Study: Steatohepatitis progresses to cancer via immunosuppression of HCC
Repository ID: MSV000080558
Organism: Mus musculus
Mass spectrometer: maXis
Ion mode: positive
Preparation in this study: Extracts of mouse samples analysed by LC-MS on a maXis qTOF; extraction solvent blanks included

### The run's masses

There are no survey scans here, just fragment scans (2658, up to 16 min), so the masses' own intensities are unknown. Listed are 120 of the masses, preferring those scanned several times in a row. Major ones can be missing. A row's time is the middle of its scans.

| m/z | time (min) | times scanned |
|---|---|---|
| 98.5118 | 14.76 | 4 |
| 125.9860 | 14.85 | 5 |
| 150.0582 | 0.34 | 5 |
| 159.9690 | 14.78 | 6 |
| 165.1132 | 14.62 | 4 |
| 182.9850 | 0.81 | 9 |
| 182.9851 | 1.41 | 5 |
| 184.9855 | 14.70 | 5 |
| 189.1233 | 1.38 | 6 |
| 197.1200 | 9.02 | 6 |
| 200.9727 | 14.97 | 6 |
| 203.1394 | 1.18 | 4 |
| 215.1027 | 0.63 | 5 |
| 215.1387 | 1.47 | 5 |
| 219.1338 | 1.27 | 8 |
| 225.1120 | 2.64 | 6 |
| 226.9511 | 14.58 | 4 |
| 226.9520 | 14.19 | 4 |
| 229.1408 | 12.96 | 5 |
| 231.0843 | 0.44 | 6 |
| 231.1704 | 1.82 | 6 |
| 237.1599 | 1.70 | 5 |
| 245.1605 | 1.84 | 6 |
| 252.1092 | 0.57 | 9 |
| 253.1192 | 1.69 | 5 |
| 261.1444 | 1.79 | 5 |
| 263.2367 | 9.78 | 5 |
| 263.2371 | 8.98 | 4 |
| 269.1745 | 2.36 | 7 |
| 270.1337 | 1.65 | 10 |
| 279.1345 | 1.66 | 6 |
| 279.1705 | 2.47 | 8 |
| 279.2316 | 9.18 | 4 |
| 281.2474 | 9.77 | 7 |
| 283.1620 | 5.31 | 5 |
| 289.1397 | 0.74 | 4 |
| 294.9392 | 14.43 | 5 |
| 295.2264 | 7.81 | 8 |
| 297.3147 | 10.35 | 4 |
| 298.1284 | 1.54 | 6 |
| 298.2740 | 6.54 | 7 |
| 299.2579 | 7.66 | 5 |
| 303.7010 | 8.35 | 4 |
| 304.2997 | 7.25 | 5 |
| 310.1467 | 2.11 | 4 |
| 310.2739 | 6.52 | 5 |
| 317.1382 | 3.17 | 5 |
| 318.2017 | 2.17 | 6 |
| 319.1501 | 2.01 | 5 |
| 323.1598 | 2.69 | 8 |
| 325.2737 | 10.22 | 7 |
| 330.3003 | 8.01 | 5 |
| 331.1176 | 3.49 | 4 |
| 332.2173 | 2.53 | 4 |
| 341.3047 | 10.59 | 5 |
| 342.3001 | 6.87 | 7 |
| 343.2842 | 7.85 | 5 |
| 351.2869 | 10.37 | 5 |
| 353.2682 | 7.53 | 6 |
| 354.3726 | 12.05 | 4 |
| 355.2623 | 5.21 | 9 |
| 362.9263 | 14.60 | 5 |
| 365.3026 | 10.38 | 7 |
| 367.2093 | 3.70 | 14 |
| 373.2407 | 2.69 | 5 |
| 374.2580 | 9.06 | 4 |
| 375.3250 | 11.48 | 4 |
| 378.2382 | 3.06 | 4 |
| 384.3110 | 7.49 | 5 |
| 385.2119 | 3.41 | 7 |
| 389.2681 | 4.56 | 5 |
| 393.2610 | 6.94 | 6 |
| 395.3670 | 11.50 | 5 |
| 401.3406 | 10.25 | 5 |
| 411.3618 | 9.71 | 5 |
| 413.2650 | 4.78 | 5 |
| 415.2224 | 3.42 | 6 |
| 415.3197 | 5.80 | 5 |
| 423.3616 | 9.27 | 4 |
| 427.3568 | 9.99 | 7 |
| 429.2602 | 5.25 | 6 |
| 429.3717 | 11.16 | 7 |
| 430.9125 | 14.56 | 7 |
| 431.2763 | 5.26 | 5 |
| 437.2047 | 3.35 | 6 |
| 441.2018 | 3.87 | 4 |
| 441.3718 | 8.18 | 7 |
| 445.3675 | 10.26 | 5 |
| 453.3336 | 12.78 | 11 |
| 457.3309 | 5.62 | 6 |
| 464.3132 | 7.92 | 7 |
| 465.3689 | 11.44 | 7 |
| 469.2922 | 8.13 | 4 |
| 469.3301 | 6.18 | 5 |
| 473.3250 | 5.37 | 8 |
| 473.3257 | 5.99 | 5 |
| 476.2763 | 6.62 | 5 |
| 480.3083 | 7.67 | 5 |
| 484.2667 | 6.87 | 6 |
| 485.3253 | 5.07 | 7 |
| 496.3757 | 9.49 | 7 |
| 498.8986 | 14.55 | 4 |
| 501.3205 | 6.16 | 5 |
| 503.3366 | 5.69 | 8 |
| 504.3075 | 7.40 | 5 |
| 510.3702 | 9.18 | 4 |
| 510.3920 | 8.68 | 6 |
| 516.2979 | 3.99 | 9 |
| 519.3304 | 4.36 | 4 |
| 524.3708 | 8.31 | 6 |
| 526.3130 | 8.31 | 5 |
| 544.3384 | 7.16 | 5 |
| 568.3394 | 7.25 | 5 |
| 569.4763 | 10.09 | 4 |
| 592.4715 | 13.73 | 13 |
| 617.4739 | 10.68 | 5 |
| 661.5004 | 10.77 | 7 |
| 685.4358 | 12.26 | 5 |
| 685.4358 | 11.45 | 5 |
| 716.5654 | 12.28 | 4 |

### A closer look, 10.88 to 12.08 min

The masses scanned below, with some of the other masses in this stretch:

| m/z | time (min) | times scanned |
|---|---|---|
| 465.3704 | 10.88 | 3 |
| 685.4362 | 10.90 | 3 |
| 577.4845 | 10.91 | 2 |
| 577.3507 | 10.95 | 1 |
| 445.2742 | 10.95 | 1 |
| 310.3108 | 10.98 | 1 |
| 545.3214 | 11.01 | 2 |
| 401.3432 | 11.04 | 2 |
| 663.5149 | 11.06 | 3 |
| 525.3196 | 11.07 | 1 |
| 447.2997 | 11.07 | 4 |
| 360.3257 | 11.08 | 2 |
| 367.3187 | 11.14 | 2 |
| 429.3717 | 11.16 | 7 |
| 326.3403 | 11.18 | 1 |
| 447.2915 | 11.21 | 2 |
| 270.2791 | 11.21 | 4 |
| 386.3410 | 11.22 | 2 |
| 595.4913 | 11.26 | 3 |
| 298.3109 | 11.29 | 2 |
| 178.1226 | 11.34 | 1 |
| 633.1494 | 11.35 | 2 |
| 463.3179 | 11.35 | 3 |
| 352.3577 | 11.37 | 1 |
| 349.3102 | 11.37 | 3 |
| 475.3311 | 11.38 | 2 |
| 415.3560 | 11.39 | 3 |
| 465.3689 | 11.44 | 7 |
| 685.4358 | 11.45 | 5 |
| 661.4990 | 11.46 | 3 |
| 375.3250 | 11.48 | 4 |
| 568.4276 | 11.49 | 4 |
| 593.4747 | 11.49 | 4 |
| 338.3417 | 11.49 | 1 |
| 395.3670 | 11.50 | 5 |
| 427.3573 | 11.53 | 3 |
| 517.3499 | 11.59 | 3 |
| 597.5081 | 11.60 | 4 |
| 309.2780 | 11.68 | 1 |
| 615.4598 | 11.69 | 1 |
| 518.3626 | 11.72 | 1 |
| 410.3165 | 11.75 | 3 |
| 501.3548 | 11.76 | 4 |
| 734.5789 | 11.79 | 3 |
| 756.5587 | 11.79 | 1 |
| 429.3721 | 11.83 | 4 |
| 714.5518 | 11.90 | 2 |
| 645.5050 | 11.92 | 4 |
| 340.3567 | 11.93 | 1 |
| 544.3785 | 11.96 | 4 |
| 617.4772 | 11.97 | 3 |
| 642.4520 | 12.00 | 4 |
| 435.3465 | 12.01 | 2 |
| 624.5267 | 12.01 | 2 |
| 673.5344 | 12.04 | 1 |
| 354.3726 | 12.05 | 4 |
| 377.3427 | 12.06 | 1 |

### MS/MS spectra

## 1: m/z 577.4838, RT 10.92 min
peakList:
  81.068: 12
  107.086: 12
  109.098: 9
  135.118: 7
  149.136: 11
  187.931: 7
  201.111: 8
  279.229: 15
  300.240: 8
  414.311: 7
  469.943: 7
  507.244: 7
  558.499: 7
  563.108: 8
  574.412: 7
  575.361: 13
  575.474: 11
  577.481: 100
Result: Best ion formula, uncertain: C36H65O5+. A better scan would help confirm this.

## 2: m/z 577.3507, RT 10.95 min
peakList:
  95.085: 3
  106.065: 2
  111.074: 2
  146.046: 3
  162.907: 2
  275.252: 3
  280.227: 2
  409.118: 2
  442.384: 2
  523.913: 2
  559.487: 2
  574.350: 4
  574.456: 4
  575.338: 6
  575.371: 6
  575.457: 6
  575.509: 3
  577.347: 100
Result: Best ion formula, uncertain: C34H50NaO6+. This ion alone may not settle the call.

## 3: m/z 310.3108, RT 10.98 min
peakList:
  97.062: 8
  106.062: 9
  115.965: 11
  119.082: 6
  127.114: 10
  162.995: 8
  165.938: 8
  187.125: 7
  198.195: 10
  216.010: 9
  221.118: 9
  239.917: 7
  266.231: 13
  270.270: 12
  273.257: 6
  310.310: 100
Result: Best ion formula, uncertain: C20H40NO+. A better scan would help confirm this.

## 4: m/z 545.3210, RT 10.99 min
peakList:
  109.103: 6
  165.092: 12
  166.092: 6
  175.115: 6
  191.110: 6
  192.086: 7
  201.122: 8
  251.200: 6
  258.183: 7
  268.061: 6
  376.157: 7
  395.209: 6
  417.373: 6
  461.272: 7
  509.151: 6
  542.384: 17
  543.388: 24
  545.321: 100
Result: No confident match or formula.

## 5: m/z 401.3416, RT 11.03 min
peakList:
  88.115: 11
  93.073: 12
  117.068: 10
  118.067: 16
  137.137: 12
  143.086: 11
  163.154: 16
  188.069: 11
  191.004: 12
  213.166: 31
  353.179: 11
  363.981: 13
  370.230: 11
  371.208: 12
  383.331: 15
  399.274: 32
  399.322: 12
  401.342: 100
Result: Best ion formula, uncertain: C27H45O2+.

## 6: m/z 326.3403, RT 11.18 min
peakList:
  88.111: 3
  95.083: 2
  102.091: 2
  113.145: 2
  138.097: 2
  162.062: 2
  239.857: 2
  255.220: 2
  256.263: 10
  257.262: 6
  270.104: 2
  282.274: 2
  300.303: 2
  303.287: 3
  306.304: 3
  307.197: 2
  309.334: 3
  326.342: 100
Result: Best ion formula, uncertain: C21H44NO+. A better scan would help confirm this.

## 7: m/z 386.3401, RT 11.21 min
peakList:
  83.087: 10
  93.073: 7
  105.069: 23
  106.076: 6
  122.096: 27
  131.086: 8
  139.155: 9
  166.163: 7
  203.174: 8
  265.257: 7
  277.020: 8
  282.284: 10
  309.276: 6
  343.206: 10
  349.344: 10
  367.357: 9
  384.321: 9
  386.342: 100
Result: Ion formula C26H44NO+; adduct and structure open. A better scan would help confirm this.

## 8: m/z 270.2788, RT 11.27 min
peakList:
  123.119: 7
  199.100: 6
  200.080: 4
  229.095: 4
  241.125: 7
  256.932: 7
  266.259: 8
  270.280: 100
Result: Best ion formula, uncertain: C17H36NO+. A better scan would help confirm this.

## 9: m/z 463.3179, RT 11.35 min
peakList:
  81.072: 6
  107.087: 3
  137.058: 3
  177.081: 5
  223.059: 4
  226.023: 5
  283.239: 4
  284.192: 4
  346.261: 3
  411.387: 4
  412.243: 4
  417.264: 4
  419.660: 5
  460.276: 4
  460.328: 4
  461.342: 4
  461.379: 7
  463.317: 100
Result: Ion formula C29H44NaO3+; adduct and structure open. This ion alone may not settle the call.

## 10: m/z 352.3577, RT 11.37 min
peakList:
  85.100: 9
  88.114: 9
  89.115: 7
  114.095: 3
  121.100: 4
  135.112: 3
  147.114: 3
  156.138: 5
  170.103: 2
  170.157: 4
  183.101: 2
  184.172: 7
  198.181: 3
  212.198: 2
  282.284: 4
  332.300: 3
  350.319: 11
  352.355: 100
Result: No annotation.

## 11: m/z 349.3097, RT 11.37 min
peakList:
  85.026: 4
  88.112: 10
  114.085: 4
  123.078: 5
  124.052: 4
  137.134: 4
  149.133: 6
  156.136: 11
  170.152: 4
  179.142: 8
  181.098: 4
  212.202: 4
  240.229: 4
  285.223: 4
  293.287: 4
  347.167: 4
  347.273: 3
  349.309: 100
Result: Fragments with one fitting formula: 149.133 C11H17+, 88.112 C5H14N+.

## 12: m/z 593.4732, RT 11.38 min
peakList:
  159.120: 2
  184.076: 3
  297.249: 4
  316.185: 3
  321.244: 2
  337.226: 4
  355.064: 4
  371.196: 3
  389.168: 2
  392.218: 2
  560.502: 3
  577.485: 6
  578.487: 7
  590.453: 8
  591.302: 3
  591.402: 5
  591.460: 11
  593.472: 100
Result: No confident match or formula.

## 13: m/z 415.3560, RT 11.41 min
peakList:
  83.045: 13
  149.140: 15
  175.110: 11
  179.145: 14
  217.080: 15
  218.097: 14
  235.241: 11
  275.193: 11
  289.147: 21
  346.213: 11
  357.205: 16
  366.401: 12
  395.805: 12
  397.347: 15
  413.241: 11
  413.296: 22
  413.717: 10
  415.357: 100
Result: Best ion formula, uncertain: C28H47O2+. Some main peaks are unassigned, so the spectrum may be mixed.

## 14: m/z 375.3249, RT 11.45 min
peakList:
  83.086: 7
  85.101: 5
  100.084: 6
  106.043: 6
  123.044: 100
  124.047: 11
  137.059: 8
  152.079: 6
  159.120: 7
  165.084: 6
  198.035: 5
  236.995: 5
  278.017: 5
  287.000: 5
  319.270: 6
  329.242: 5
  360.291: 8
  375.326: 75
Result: Likely formula C25H42O2 ([M+H]+, ion C25H43O2+). Estimated probability 0.75.
Peaks:
- 83.086: C6H11+
- 85.101: C6H13+
- 123.044: C7H7O2+
- 137.059: C8H9O2+
- 375.326: C25H43O2+ precursor

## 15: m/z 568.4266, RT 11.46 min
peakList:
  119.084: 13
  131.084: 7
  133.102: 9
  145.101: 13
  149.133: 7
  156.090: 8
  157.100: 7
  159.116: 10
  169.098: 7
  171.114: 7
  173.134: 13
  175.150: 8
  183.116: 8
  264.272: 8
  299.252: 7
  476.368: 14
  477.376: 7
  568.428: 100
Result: Fragments with one fitting formula: 149.133 C11H17+, 145.101 C11H13+.

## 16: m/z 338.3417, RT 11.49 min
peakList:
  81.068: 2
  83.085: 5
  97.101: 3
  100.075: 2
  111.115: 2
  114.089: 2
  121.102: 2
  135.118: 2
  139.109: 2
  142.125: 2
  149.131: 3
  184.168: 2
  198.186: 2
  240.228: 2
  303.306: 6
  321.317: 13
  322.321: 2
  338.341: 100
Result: Ion formula C22H44NO+; adduct and structure open. A better scan would help confirm this.

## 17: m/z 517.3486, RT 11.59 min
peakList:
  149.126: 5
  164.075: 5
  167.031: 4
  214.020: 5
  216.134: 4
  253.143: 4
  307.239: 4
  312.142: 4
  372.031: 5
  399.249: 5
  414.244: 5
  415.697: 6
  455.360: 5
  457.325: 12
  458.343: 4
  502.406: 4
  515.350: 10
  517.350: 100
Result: Best ion formula, uncertain: C29H50NaO6+.

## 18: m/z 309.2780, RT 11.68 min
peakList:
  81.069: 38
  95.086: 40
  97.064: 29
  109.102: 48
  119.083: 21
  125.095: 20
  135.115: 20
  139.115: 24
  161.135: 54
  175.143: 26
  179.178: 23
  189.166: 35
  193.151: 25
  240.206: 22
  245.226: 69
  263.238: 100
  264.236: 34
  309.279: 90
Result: Ion formula C20H37O2+; adduct and structure open.

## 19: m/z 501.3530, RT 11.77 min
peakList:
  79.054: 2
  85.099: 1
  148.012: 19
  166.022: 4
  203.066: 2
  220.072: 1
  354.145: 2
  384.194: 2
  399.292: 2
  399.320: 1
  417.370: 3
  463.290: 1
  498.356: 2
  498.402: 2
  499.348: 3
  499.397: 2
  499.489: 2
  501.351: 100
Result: Fragments with one fitting formula: 79.054 C6H7+.

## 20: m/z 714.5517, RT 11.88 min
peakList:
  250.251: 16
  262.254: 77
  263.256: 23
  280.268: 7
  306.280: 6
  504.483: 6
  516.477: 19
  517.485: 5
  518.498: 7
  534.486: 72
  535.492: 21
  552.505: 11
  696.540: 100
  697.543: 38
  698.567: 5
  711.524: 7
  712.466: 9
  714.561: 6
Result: Likely formula C40H75NO9 ([M+H]+, ion C40H76NO9+). Estimated probability 0.90.
Peaks:
- 262.254: C18H32N+
- 306.280: C20H36NO+
- 516.477: C34H62NO2+
- 534.486: C34H64NO3+
- 696.540: C40H74NO8+ (H2O lost)

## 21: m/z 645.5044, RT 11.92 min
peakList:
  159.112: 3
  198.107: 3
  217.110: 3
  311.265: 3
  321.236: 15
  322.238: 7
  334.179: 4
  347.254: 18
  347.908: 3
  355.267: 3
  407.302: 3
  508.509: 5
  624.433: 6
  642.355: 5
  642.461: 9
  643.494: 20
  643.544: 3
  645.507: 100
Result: Best ion formula, uncertain: C38H70NaO6+. A better scan would help confirm this.

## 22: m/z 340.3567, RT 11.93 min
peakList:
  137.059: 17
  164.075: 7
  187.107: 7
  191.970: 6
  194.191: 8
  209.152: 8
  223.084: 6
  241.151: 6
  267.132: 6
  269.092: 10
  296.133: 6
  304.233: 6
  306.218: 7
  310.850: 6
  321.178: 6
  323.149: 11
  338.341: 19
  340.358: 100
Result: Best ion formula, uncertain: C22H46NO+.

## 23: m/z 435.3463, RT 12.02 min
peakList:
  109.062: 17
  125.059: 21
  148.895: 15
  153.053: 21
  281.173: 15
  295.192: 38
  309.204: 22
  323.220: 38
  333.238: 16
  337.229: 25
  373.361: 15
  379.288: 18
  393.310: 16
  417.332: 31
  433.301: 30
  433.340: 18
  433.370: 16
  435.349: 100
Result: Best ion formula, uncertain: C27H47O4+. Some main peaks are unassigned, so the spectrum may be mixed.

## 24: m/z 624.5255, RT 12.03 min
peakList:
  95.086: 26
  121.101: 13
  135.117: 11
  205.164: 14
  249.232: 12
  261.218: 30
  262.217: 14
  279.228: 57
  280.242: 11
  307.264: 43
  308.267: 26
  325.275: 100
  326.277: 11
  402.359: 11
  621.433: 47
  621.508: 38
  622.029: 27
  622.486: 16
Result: Fragments with one fitting formula: 135.117 C10H15+, 121.101 C9H13+, 95.086 C7H11+.

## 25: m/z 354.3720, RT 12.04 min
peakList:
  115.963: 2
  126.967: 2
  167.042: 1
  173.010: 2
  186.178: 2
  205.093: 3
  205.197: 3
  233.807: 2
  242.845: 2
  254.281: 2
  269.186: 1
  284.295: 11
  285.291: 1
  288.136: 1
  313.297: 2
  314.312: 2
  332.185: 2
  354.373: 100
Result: Ion formula C23H48NO+; adduct and structure open. A better scan would help confirm this.

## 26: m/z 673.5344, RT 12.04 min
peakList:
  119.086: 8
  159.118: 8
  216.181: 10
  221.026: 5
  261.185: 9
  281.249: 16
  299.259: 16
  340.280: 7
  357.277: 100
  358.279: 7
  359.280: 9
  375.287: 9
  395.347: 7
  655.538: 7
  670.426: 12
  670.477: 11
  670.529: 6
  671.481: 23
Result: Best ion formula, uncertain: C40H74NaO6+. This ion alone may not settle the call. Estimated probability 0.50.
Peaks:
- 119.086: C9H11+
- 159.118: C12H15+
- 261.185: C17H25O2+
- 299.259: C18H35O3+
- 375.287: C22H40NaO3+

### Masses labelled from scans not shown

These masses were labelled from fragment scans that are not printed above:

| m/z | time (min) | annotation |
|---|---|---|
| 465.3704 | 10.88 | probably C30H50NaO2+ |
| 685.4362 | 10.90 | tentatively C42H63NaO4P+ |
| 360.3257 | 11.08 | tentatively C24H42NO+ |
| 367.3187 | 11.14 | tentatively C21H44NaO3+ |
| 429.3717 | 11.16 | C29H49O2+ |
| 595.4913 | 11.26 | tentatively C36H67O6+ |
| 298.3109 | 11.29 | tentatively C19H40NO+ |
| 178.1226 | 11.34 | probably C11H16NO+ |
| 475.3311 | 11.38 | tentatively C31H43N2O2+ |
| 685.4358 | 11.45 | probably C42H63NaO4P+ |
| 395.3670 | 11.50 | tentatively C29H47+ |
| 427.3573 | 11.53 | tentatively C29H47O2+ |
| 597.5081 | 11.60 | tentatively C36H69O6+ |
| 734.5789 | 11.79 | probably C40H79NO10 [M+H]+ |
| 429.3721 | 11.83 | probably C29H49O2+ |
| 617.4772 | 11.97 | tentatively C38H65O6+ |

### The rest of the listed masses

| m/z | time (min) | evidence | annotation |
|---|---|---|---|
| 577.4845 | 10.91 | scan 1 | tentatively C36H65O5+ |
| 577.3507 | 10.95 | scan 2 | tentatively C34H50NaO6+ |
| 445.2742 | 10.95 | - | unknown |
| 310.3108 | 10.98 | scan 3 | tentatively C20H40NO+ |
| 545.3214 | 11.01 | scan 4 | unknown |
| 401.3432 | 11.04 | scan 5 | tentatively C27H45O2+ |
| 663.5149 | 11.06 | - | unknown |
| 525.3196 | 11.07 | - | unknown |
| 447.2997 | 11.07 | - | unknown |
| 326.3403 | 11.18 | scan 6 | tentatively C21H44NO+ |
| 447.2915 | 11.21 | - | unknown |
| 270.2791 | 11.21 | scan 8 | tentatively C17H36NO+ |
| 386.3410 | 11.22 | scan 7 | probably C26H44NO+ |
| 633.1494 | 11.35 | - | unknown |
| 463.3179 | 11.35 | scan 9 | probably C29H44NaO3+ |
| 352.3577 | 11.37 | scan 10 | unknown |
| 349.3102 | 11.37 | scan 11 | unknown |
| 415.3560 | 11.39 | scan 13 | tentatively C28H47O2+ (the spectrum may be mixed) |
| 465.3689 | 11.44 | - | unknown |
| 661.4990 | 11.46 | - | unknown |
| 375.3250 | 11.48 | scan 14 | probably C25H42O2 [M+H]+ |
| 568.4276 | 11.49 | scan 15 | unknown |
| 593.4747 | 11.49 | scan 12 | unknown |
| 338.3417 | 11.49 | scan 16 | probably C22H44NO+ |
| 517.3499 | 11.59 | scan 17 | tentatively C29H50NaO6+ |
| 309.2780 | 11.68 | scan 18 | probably C20H37O2+ |
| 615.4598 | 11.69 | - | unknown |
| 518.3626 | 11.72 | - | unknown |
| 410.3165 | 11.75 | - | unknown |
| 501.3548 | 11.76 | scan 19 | unknown |
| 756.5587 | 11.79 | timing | probably [M+Na]+ of the molecule that gives 734.5789 (C40H79NO10) |
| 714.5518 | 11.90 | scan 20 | probably C40H75NO9 [M+H]+ |
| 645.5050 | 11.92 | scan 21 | tentatively C38H70NaO6+ |
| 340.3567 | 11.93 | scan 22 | tentatively C22H46NO+ |
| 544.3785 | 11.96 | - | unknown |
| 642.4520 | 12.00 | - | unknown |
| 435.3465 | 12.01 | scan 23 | tentatively C27H47O4+ (the spectrum may be mixed) |
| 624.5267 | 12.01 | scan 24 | unknown |
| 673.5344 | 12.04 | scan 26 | tentatively C40H74NaO6+ |
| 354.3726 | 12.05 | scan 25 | probably C23H48NO+ |
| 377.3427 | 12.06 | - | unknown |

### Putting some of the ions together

- At 11.79 min, 2 masses probably come from one molecule, C40H79NO10: 734.5789 [M+H]+ and 756.5587 [M+Na]+.